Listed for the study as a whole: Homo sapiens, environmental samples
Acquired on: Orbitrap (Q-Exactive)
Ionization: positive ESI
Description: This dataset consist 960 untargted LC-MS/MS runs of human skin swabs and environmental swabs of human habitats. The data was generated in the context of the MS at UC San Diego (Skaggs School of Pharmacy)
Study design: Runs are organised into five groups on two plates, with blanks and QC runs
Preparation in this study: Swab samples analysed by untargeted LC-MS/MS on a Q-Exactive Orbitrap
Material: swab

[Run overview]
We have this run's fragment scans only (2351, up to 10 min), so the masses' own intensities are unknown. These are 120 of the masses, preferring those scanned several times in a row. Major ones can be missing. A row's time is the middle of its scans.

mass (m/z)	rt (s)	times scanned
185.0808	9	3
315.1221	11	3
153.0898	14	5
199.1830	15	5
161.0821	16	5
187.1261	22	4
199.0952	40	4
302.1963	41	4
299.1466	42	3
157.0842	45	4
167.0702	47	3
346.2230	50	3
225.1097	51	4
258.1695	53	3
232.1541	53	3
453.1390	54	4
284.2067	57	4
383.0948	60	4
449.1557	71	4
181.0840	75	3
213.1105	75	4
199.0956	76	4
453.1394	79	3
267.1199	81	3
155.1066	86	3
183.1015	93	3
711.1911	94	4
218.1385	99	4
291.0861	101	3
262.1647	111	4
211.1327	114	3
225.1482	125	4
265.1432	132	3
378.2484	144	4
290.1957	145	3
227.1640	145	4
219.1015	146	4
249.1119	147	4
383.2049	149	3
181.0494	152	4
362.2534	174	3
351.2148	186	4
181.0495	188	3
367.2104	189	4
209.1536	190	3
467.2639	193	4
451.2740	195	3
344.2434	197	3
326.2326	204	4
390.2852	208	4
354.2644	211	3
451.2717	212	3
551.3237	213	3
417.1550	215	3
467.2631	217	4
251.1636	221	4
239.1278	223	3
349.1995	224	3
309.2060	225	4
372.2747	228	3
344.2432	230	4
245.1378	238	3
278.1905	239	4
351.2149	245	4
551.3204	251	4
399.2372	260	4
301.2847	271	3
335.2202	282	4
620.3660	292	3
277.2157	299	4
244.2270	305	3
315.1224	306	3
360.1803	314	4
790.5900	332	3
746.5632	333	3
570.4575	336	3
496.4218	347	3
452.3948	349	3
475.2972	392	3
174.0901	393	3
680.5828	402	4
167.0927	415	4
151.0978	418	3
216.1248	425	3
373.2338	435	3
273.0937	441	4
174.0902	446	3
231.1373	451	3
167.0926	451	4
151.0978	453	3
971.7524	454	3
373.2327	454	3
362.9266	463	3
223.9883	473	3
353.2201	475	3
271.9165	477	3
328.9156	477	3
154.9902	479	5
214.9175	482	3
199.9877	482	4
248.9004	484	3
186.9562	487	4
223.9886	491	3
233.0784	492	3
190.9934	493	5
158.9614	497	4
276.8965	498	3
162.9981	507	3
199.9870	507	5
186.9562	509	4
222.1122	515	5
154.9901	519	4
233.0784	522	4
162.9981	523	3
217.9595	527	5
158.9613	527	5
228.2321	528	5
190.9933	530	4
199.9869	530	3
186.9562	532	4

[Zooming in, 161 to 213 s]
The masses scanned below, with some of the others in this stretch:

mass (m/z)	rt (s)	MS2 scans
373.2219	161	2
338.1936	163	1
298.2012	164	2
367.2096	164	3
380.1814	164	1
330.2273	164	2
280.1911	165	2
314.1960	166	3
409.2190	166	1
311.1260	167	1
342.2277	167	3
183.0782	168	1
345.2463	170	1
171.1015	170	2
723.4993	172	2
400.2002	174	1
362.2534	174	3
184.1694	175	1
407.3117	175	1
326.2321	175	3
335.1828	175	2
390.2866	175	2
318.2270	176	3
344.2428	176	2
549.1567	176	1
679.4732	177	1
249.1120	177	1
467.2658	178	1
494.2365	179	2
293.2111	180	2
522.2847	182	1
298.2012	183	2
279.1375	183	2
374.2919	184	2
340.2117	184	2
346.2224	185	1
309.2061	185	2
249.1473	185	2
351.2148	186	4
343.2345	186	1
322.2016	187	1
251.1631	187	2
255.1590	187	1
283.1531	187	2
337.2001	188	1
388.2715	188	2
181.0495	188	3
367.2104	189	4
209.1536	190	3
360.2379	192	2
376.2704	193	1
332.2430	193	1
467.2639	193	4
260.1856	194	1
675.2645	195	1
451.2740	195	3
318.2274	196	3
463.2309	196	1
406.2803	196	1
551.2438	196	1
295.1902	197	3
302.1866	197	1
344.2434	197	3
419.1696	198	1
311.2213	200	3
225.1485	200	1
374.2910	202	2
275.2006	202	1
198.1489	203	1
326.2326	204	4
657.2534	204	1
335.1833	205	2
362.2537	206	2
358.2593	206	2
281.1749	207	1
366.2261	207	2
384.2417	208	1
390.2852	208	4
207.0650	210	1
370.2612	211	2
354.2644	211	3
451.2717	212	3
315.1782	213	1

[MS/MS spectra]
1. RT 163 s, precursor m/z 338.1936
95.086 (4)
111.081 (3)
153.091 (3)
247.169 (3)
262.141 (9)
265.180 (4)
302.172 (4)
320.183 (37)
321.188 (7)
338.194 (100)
Best ion formula, uncertain: C16H29NNaO5+. Estimated probability 0.57.
Fragment ions:
- 95.086: C7H11+
- 111.081: C7H11O+
- 153.091: C9H13O2+
- 247.169: C16H23O2+
- 262.141: C13H21NNaO3+ (loss of C3H8O2)
- 265.180: C16H25O3+
- 320.183: C16H27NNaO4+ (loss of H2O)
- 338.194: C16H29NNaO5+ (precursor)

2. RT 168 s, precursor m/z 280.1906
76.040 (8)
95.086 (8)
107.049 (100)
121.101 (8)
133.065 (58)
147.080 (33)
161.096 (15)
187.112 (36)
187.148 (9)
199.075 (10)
Ion formula C16H26NO3+; adduct and structure open. Estimated probability 1.00.
Fragment ions:
- 95.086: C7H11+
- 107.049: C7H7O+
- 133.065: C9H9O+
- 147.080: C10H11O+
- 161.096: C11H13O+
- 187.112: C13H15O+
- 187.148: C14H19+ (loss of C2H7NO3)

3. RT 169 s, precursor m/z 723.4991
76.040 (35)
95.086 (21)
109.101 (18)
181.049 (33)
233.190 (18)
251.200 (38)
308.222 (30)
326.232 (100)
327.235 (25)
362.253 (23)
Ion formula C36H71N2O12+; adduct and structure open. Estimated probability 0.94.
Chance of each structure for C18H35NO6 [2M+H]+:
- O=C(O)CNC(=O)CCCCCCCC(O)C(O)CCCCCCO (in silico): 13%
- other: 87%
Fragment ions:
- 76.040: C2H6NO2+
- 95.086: C7H11+
- 109.101: C8H13+
- 181.049: C9H9O4+
- 233.190: C16H25O+
- 251.200: C16H27O2+
- 308.222: C18H30NO3+
- 326.232: C18H32NO4+
- 362.253: C18H36NO6+

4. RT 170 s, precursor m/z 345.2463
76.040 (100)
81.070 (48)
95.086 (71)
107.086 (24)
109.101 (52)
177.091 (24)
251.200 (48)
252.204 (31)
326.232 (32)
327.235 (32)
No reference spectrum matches. Formula: undetermined. Losses from the precursor: H2O to 327.235. Small ions: 109.101 C8H13+, 107.086 C8H11+, 95.086 C7H11+, 81.070 C6H9+, 76.040 C2H6NO2+.

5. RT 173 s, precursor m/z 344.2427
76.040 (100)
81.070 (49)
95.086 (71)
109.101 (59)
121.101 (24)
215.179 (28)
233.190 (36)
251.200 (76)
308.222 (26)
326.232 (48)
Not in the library, but it fragments like 3-hydroxyhexadecanoyl glycine (CCCCCCCCCCCCCC(O)CC(=O)NCC(=O)O) offset by +13.9793 = +O -H2. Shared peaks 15, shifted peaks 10. Ion C18H34NO5+, neutral C18H33NO5. Treat the relationship as a lead only.
Fragment ions:
- 76.040: C2H6NO2+
- 81.070: C6H9+
- 95.086: C7H11+
- 109.101: C8H13+
- 233.190: C16H25O+
- 251.200: C16H27O2+ (loss of C2H7NO3)
- 308.222: C18H30NO3+ (loss of 2 H2O)
- 326.232: C18H32NO4+ (loss of H2O)

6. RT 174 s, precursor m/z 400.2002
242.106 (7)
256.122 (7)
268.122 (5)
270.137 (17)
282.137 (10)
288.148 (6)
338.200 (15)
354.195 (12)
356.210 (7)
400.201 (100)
Reads as metal adduct ion. Estimated probability 0.61.

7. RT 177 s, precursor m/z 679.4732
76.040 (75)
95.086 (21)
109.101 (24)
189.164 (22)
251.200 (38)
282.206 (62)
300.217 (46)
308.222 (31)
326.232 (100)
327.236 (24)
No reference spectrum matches. Formula: undetermined. Small ions: 109.101 C8H13+, 95.086 C7H11+, 76.040 C2H6NO2+.

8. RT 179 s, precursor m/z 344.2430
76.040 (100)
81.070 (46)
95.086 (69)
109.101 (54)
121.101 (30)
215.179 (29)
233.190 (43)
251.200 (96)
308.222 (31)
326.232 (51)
Ion formula C18H34NO5+; adduct and structure open. Estimated probability 1.00. Likely class: Carboxylic acids and derivatives.
Fragment ions:
- 76.040: C2H6NO2+
- 81.070: C6H9+
- 95.086: C7H11+
- 109.101: C8H13+
- 215.179: C16H23+
- 233.190: C16H25O+
- 251.200: C16H27O2+ (loss of C2H7NO3)
- 308.222: C18H30NO3+ (loss of 2 H2O)
- 326.232: C18H32NO4+ (loss of H2O)

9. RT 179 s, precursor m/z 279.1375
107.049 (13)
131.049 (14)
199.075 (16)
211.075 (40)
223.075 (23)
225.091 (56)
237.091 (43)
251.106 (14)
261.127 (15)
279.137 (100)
Ion formula C19H19O2+; adduct and structure open. Estimated probability 1.00.
Fragment ions:
- 107.049: C7H7O+
- 131.049: C9H7O+
- 199.075: C13H11O2+ (loss of C6H8)
- 211.075: C14H11O2+ (loss of C5H8)
- 223.075: C15H11O2+ (loss of C4H8)
- 225.091: C15H13O2+ (loss of C4H6)
- 237.091: C16H13O2+ (loss of C3H6)
- 251.106: C17H15O2+ (loss of C2H4)
- 261.127: C19H17O+ (loss of H2O)
- 279.137: C19H19O2+ (precursor)

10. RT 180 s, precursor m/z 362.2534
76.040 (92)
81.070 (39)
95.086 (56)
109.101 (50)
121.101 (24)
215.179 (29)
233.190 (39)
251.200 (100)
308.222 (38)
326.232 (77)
Ion C18H36NO6+, likely [M+H]+ of C18H35NO6; structure open. Estimated probability 0.98. Likely class: Carboxylic acids and derivatives.
Chance of each structure for C18H35NO6 [M+H]+:
- O=C(O)CNC(=O)CCCCCCCC(O)C(O)CCCCCCO (in silico): 16%
- other: 84%
Fragment ions:
- 76.040: C2H6NO2+
- 81.070: C6H9+
- 95.086: C7H11+
- 109.101: C8H13+
- 215.179: C16H23+
- 233.190: C16H25O+
- 251.200: C16H27O2+
- 308.222: C18H30NO3+ (loss of 3 H2O)
- 326.232: C18H32NO4+ (loss of 2 H2O)

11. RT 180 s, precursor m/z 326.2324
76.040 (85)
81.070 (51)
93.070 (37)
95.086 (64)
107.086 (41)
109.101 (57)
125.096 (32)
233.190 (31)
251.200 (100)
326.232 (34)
Comes out with scan 10, and together they fit one molecule, C18H35NO6, as [M+H]+ there and [M+H-2H2O]+ here. So this ion is probably C18H32NO4+.
Fragment ions:
- 76.040: C2H6NO2+
- 81.070: C6H9+
- 93.070: C7H9+
- 95.086: C7H11+
- 107.086: C8H11+
- 109.101: C8H13+
- 233.190: C16H25O+ (loss of C2H7NO3)
- 251.200: C16H27O2+ (loss of C2H5NO2)
- 326.232: C18H32NO4+ (precursor)

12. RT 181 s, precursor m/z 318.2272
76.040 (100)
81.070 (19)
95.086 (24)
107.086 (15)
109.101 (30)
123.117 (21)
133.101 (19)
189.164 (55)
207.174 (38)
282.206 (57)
Ion C16H32NO5+, likely [M+H]+ of C16H31NO5; structure open. Estimated probability 0.98. Likely class: Carboxylic acids and derivatives.
Fragment ions:
- 76.040: C2H6NO2+
- 81.070: C6H9+
- 95.086: C7H11+
- 107.086: C8H11+
- 109.101: C8H13+
- 123.117: C9H15+
- 133.101: C10H13+
- 189.164: C14H21+
- 207.174: C14H23O+
- 282.206: C16H28NO3+ (loss of 2 H2O)

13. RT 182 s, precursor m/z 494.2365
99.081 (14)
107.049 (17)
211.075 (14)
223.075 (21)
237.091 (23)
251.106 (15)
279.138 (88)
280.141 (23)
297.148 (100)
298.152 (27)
Ion C25H36NO9+, likely [M+NH4]+ of C25H32O9; structure open. Estimated probability 0.99.
Fragment ions:
- 99.081: C6H11O+
- 107.049: C7H7O+
- 211.075: C14H11O2+
- 223.075: C15H11O2+
- 237.091: C16H13O2+
- 251.106: C17H15O2+
- 297.148: C19H21O3+

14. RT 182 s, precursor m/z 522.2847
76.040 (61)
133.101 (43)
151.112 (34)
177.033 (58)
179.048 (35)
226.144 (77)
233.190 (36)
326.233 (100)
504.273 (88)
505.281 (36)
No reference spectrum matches. Formula: undetermined. Small ions: 151.112 C10H15O+, 133.101 C10H13+, 76.040 C2H6NO2+.

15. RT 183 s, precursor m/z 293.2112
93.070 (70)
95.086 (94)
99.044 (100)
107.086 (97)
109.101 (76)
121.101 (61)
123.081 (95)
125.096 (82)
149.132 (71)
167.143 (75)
Ion formula C18H29O3+; adduct and structure open. Estimated probability 1.00.
Fragment ions:
- 93.070: C7H9+
- 95.086: C7H11+
- 99.044: C5H7O2+
- 107.086: C8H11+
- 109.101: C8H13+
- 149.132: C11H17+
- 167.143: C11H19O+

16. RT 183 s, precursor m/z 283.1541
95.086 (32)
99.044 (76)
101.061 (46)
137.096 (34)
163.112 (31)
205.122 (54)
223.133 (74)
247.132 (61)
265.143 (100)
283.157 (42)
Ion formula C15H23O5+; adduct and structure open. Estimated probability 1.00.
Fragment ions:
- 95.086: C7H11+
- 99.044: C5H7O2+
- 137.096: C9H13O+
- 163.112: C11H15O+
- 205.122: C13H17O2+ (loss of C2H6O3)
- 223.133: C13H19O3+ (loss of C2H4O2)
- 247.132: C15H19O3+ (loss of 2 H2O)
- 265.143: C15H21O4+ (loss of H2O)
- 283.157: C15H23O5+ (precursor)

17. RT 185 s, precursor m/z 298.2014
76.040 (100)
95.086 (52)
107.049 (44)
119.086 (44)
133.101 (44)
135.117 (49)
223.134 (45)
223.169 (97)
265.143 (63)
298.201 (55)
Ion formula C16H28NO4+; adduct and structure open. This ion alone may not settle the call. Estimated probability 0.97.
Fragment ions:
- 76.040: C2H6NO2+
- 95.086: C7H11+
- 107.049: C7H7O+
- 119.086: C9H11+
- 133.101: C10H13+
- 135.117: C10H15+
- 223.134: C13H19O3+ (loss of C3H9NO)
- 223.169: C14H23O2+ (loss of C2H5NO2)
- 298.201: C16H28NO4+ (precursor)

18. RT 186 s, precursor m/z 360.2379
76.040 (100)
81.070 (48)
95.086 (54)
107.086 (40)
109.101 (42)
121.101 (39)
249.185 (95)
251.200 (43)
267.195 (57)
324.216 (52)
Ion C18H34NO6+, likely [M+H]+ of C18H33NO6; structure open. Estimated probability 0.90. Likely class: Carboxylic acids and derivatives.
Fragment ions:
- 76.040: C2H6NO2+
- 81.070: C6H9+
- 95.086: C7H11+
- 107.086: C8H11+
- 109.101: C8H13+
- 249.185: C16H25O2+
- 251.200: C16H27O2+
- 267.195: C16H27O3+ (loss of C2H7NO3)
- 324.216: C18H30NO4+ (loss of 2 H2O)

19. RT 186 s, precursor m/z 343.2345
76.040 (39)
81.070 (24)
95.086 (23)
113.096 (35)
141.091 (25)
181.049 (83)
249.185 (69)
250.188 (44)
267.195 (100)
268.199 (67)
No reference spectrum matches. Formula: undetermined. Small ions: 141.091 C8H13O2+, 113.096 C7H13O+, 95.086 C7H11+, 81.070 C6H9+, 76.040 C2H6NO2+.

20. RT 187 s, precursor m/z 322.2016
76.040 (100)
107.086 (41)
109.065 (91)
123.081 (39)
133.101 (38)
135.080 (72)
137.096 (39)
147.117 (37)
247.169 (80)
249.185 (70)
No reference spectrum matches. Candidate ion formulas, none certain: C18H28NO4+ 0.88. Under C18H28NO4+: fragments: 249.185 C16H25O2+, 247.169 C16H23O2+, 147.117 C11H15+, 137.096 C9H13O+, 133.101 C10H13+, 109.065 C7H9O+, 107.086 C8H11+, 76.040 C2H6NO2+. Losses from the precursor: C2H5NO2 to 247.169.

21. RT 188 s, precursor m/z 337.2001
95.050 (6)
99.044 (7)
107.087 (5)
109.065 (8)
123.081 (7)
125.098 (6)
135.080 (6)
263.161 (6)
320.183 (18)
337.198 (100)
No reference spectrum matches. Formula: undetermined. Small ions: 109.065 C7H9O+, 99.044 C5H7O2+, 95.050 C6H7O+.

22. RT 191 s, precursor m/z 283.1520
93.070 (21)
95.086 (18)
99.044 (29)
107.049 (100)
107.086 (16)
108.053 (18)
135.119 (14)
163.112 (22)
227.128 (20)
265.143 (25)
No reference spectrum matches. Formula: undetermined. Losses from the precursor: H2O to 265.143. Small ions: 163.112 C11H15O+, 107.086 C8H11+, 99.044 C5H7O2+, 95.086 C7H11+, 93.070 C7H9+.

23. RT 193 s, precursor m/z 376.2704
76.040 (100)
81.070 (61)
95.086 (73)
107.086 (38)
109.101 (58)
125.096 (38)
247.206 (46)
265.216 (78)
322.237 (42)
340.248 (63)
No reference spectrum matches. Candidate ion formulas, none certain: C19H38NO6+ 0.41. Small ions: 109.101 C8H13+, 107.086 C8H11+, 95.086 C7H11+, 81.070 C6H9+, 76.040 C2H6NO2+.

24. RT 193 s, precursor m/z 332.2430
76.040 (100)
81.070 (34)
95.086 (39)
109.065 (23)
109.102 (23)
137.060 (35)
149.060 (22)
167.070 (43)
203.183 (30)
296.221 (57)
Ion C17H34NO5+, likely [M+H]+ of C17H33NO5; structure open. Estimated probability 0.82.
Fragment ions:
- 76.040: C2H6NO2+
- 81.070: C6H9+
- 95.086: C7H11+
- 109.065: C7H9O+
- 109.102: C8H13+
- 137.060: C8H9O2+
- 149.060: C9H9O2+
- 167.070: C9H11O3+
- 296.221: C17H30NO3+ (loss of 2 H2O)

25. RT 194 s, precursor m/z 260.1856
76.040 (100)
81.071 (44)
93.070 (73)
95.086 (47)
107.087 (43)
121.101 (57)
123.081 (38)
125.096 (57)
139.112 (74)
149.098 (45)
Best ion formula, uncertain: C13H26NO4+. Estimated probability 0.63.
Fragment ions:
- 76.040: C2H6NO2+
- 93.070: C7H9+
- 95.086: C7H11+
- 139.112: C9H15O+

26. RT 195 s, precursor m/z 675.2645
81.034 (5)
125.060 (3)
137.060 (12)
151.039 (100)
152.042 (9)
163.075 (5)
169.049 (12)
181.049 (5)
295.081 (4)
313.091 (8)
Tentatively COc1cc(CC(CO)C(CO)Cc2ccc(OC3OC(COC(=O)c4ccc(O)c(OC)c4)C(O)C(O)C3O)c(OC)c2)ccc1O or a related isomer (C34H42O14, [M+H]+). Estimated probability 0.52. Likely class: Lignan glycosides.
Chance of each structure for C34H42O14 [M+H]+:
- COc1cc(CC(CO)C(CO)Cc2ccc(OC3OC(COC(=O)c4ccc(O)c(OC)c4)C(O)C(O)C3O)c(OC)c2)ccc1O: 41%
- other: 59%
Fragment ions:
- 81.034: C5H5O+
- 137.060: C8H9O2+
- 151.039: C8H7O3+
- 163.075: C10H11O2+
- 169.049: C8H9O4+
- 181.049: C9H9O4+
- 313.091: C14H17O8+

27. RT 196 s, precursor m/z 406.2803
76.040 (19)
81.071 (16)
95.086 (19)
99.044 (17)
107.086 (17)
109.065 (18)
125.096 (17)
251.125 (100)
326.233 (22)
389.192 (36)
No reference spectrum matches. Formula: undetermined. Small ions: 109.065 C7H9O+, 107.086 C8H11+, 99.044 C5H7O2+, 95.086 C7H11+, 81.071 C6H9+, 76.040 C2H6NO2+.

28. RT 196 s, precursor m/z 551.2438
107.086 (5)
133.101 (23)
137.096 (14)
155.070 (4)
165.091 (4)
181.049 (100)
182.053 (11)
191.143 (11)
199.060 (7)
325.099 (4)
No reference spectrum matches. Formula: undetermined. Small ions: 137.096 C9H13O+, 133.101 C10H13+.

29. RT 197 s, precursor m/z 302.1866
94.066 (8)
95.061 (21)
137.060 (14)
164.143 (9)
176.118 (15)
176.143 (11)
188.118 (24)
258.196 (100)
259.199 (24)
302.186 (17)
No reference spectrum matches. Candidate ion formulas, none certain: C17H24N3O2+ 0.76. The first would be C17H23N3O2 as [M+H]+. Under C17H24N3O2+: assigned product ions: 258.196 C16H24N3+, 188.118 C11H14N3+, 176.143 C12H18N+, 176.118 C10H14N3+, 164.143 C11H18N+, 137.060 C8H9O2+, 95.061 C5H7N2+, 94.066 C6H8N+. Losses from the precursor: CO2 to 258.196.

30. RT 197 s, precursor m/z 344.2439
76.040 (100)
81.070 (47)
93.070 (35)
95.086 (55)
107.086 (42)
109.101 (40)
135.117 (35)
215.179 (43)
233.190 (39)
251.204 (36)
Ion C18H34NO5+, likely [M+H]+ of C18H33NO5; structure open. Estimated probability 0.93. Likely class: Carboxylic acids and derivatives.
Chance of each structure for C18H33NO5 [M+H]+:
- O=C(O)CNC(=O)CCCCCCCCC(=O)CCCCCCO (in silico): 9%
- 16-(carboxymethylamino)-16-oxohexadecanoic acid, O=C(O)CCCCCCCCCCCCCCC(=O)NCC(=O)O (in silico): 3%
- other: 88%
Fragment ions:
- 76.040: C2H6NO2+
- 81.070: C6H9+
- 93.070: C7H9+
- 95.086: C7H11+
- 107.086: C8H11+
- 109.101: C8H13+
- 135.117: C10H15+
- 215.179: C16H23+
- 233.190: C16H25O+

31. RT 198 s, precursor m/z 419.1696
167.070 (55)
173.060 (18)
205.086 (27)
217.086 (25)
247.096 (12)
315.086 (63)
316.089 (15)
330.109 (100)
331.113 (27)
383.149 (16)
Likely syringaresinol, COc1cc(C2OCC3C(c4cc(OC)c(O)c(OC)c4)OCC23)cc(OC)c1O or a close isomer (C22H26O8, [M+H]+). Estimated probability 0.80.
Chance of each structure for C22H26O8 [M+H]+:
- syringaresinol, COc1cc(C2OCC3C(c4cc(OC)c(O)c(OC)c4)OCC23)cc(OC)c1O: 33%
- other: 67%
Fragment ions:
- 167.070: C9H11O3+
- 173.060: C11H9O2+
- 205.086: C12H13O3+
- 217.086: C13H13O3+
- 247.096: C14H15O4+
- 315.086: C17H15O6+
- 330.109: C18H18O6+•
- 383.149: C22H23O6+ (loss of 2 H2O)

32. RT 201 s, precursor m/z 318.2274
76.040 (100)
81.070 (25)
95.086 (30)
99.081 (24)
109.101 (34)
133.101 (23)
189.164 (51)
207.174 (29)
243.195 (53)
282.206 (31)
Ion C16H32NO5+, likely [M+H]+ of C16H31NO5; structure open. Estimated probability 0.96. Likely class: Carboxylic acids and derivatives.
Fragment ions:
- 76.040: C2H6NO2+
- 81.070: C6H9+
- 95.086: C7H11+
- 99.081: C6H11O+
- 109.101: C8H13+
- 133.101: C10H13+
- 189.164: C14H21+
- 207.174: C14H23O+
- 243.195: C14H27O3+ (loss of C2H5NO2)
- 282.206: C16H28NO3+ (loss of 2 H2O)

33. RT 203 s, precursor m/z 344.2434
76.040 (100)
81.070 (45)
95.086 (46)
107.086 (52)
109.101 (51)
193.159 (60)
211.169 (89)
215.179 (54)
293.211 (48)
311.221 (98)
Ion C18H34NO5+, likely [M+H]+ of C18H33NO5; structure open. Estimated probability 0.95.
Fragment ions:
- 76.040: C2H6NO2+
- 81.070: C6H9+
- 95.086: C7H11+
- 107.086: C8H11+
- 109.101: C8H13+
- 193.159: C13H21O+
- 211.169: C13H23O2+
- 215.179: C16H23+

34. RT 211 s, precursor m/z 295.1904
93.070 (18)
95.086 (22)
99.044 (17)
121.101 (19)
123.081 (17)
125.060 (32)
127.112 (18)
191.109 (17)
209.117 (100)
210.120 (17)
Ion formula C17H27O4+; adduct and structure open. Estimated probability 1.00.
Fragment ions:
- 93.070: C7H9+
- 95.086: C7H11+
- 99.044: C5H7O2+
- 125.060: C7H9O2+
- 127.112: C8H15O+
- 209.117: C12H17O3+ (loss of C5H10O)

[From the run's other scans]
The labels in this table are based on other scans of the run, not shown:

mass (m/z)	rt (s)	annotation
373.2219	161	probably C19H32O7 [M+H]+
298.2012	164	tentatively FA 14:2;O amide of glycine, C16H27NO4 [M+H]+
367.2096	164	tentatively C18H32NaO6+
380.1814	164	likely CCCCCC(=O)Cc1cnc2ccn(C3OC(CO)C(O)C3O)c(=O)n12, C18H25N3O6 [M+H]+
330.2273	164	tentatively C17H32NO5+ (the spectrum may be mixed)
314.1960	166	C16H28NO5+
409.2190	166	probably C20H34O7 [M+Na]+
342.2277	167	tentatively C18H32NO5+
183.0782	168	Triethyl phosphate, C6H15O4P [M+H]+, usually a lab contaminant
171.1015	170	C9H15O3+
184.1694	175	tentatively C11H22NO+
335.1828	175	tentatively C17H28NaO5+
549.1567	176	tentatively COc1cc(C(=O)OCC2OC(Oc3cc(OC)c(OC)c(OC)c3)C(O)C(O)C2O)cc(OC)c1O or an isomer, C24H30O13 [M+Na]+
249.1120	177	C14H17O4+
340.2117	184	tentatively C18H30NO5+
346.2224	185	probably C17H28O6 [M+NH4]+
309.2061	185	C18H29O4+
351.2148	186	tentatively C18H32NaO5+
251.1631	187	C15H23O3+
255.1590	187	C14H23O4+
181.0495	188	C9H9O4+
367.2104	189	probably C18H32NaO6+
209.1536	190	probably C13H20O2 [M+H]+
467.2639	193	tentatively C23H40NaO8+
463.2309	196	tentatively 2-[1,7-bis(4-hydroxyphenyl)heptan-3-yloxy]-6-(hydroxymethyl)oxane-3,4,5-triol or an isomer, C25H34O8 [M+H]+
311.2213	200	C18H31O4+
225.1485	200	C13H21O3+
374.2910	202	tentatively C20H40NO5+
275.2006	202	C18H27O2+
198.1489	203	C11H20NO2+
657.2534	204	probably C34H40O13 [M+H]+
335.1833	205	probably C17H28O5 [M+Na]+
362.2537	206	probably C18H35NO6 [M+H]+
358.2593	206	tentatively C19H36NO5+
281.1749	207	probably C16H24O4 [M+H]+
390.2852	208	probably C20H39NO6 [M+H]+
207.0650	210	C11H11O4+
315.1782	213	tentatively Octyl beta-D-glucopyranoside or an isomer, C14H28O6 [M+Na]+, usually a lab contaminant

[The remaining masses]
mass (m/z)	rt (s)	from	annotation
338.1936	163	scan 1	tentatively C16H29NNaO5+
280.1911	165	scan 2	C16H26NO3+
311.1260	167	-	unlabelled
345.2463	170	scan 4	unlabelled
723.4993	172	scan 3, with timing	probably [2M+H]+ of the molecule that gives 362.2534 (C18H35NO6)
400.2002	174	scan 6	probably a metal adduct ion
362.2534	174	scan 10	probably C18H35NO6 [M+H]+
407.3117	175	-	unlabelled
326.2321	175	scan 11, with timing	probably [M+H-2H2O]+ of the molecule that gives 362.2534 (C18H35NO6)
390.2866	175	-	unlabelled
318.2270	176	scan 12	probably C16H31NO5 [M+H]+
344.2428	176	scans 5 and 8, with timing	probably [M+H-H2O]+ of the molecule that gives 362.2534 (C18H35NO6)
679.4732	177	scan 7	unlabelled
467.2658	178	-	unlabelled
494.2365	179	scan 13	probably C25H32O9 [M+NH4]+
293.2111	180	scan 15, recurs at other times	C18H29O3+ (perhaps background, or a peak's tail)
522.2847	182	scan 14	unlabelled
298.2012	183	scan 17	probably C16H28NO4+
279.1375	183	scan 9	C19H19O2+
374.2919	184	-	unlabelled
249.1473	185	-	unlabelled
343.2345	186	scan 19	unlabelled
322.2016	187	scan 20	unlabelled
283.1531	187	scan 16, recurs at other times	C15H23O5+ (perhaps background, or a peak's tail)
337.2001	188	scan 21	unlabelled
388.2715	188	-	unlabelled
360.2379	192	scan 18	probably C18H33NO6 [M+H]+
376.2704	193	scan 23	unlabelled
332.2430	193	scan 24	probably C17H33NO5 [M+H]+
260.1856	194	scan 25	tentatively C13H26NO4+
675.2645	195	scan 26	tentatively COc1cc(CC(CO)C(CO)Cc2ccc(OC3OC(COC(=O)c4ccc(O)c(OC)c4)C(O)C(O)C3O)c(OC)c2)ccc1O or an isomer, C34H42O14 [M+H]+
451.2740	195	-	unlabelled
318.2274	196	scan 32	probably C16H31NO5 [M+H]+
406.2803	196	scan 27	unlabelled
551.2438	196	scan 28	unlabelled
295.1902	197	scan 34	C17H27O4+
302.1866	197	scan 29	unlabelled
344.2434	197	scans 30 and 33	probably C18H33NO5 [M+H]+
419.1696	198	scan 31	likely syringaresinol or an isomer, C22H26O8 [M+H]+
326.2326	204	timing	probably [M+H-2H2O]+ of the molecule that gives 362.2537 (C18H35NO6)
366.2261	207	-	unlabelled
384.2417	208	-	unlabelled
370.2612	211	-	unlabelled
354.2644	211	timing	probably [M+H-2H2O]+ of the molecule that gives 390.2852 (C20H39NO6)
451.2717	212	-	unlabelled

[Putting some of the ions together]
- At 174 s, 4 masses probably come from one molecule, C18H35NO6: 362.2534 [M+H]+, 344.2428 [M+H-H2O]+, 326.2321 [M+H-2H2O]+ and 723.4993 [2M+H]+.
- At 206 s, 2 masses probably come from one molecule, C18H35NO6: 362.2537 [M+H]+ and 326.2326 [M+H-2H2O]+.
- At 208 s, 2 masses probably come from one molecule, C20H39NO6: 390.2852 [M+H]+ and 354.2644 [M+H-2H2O]+.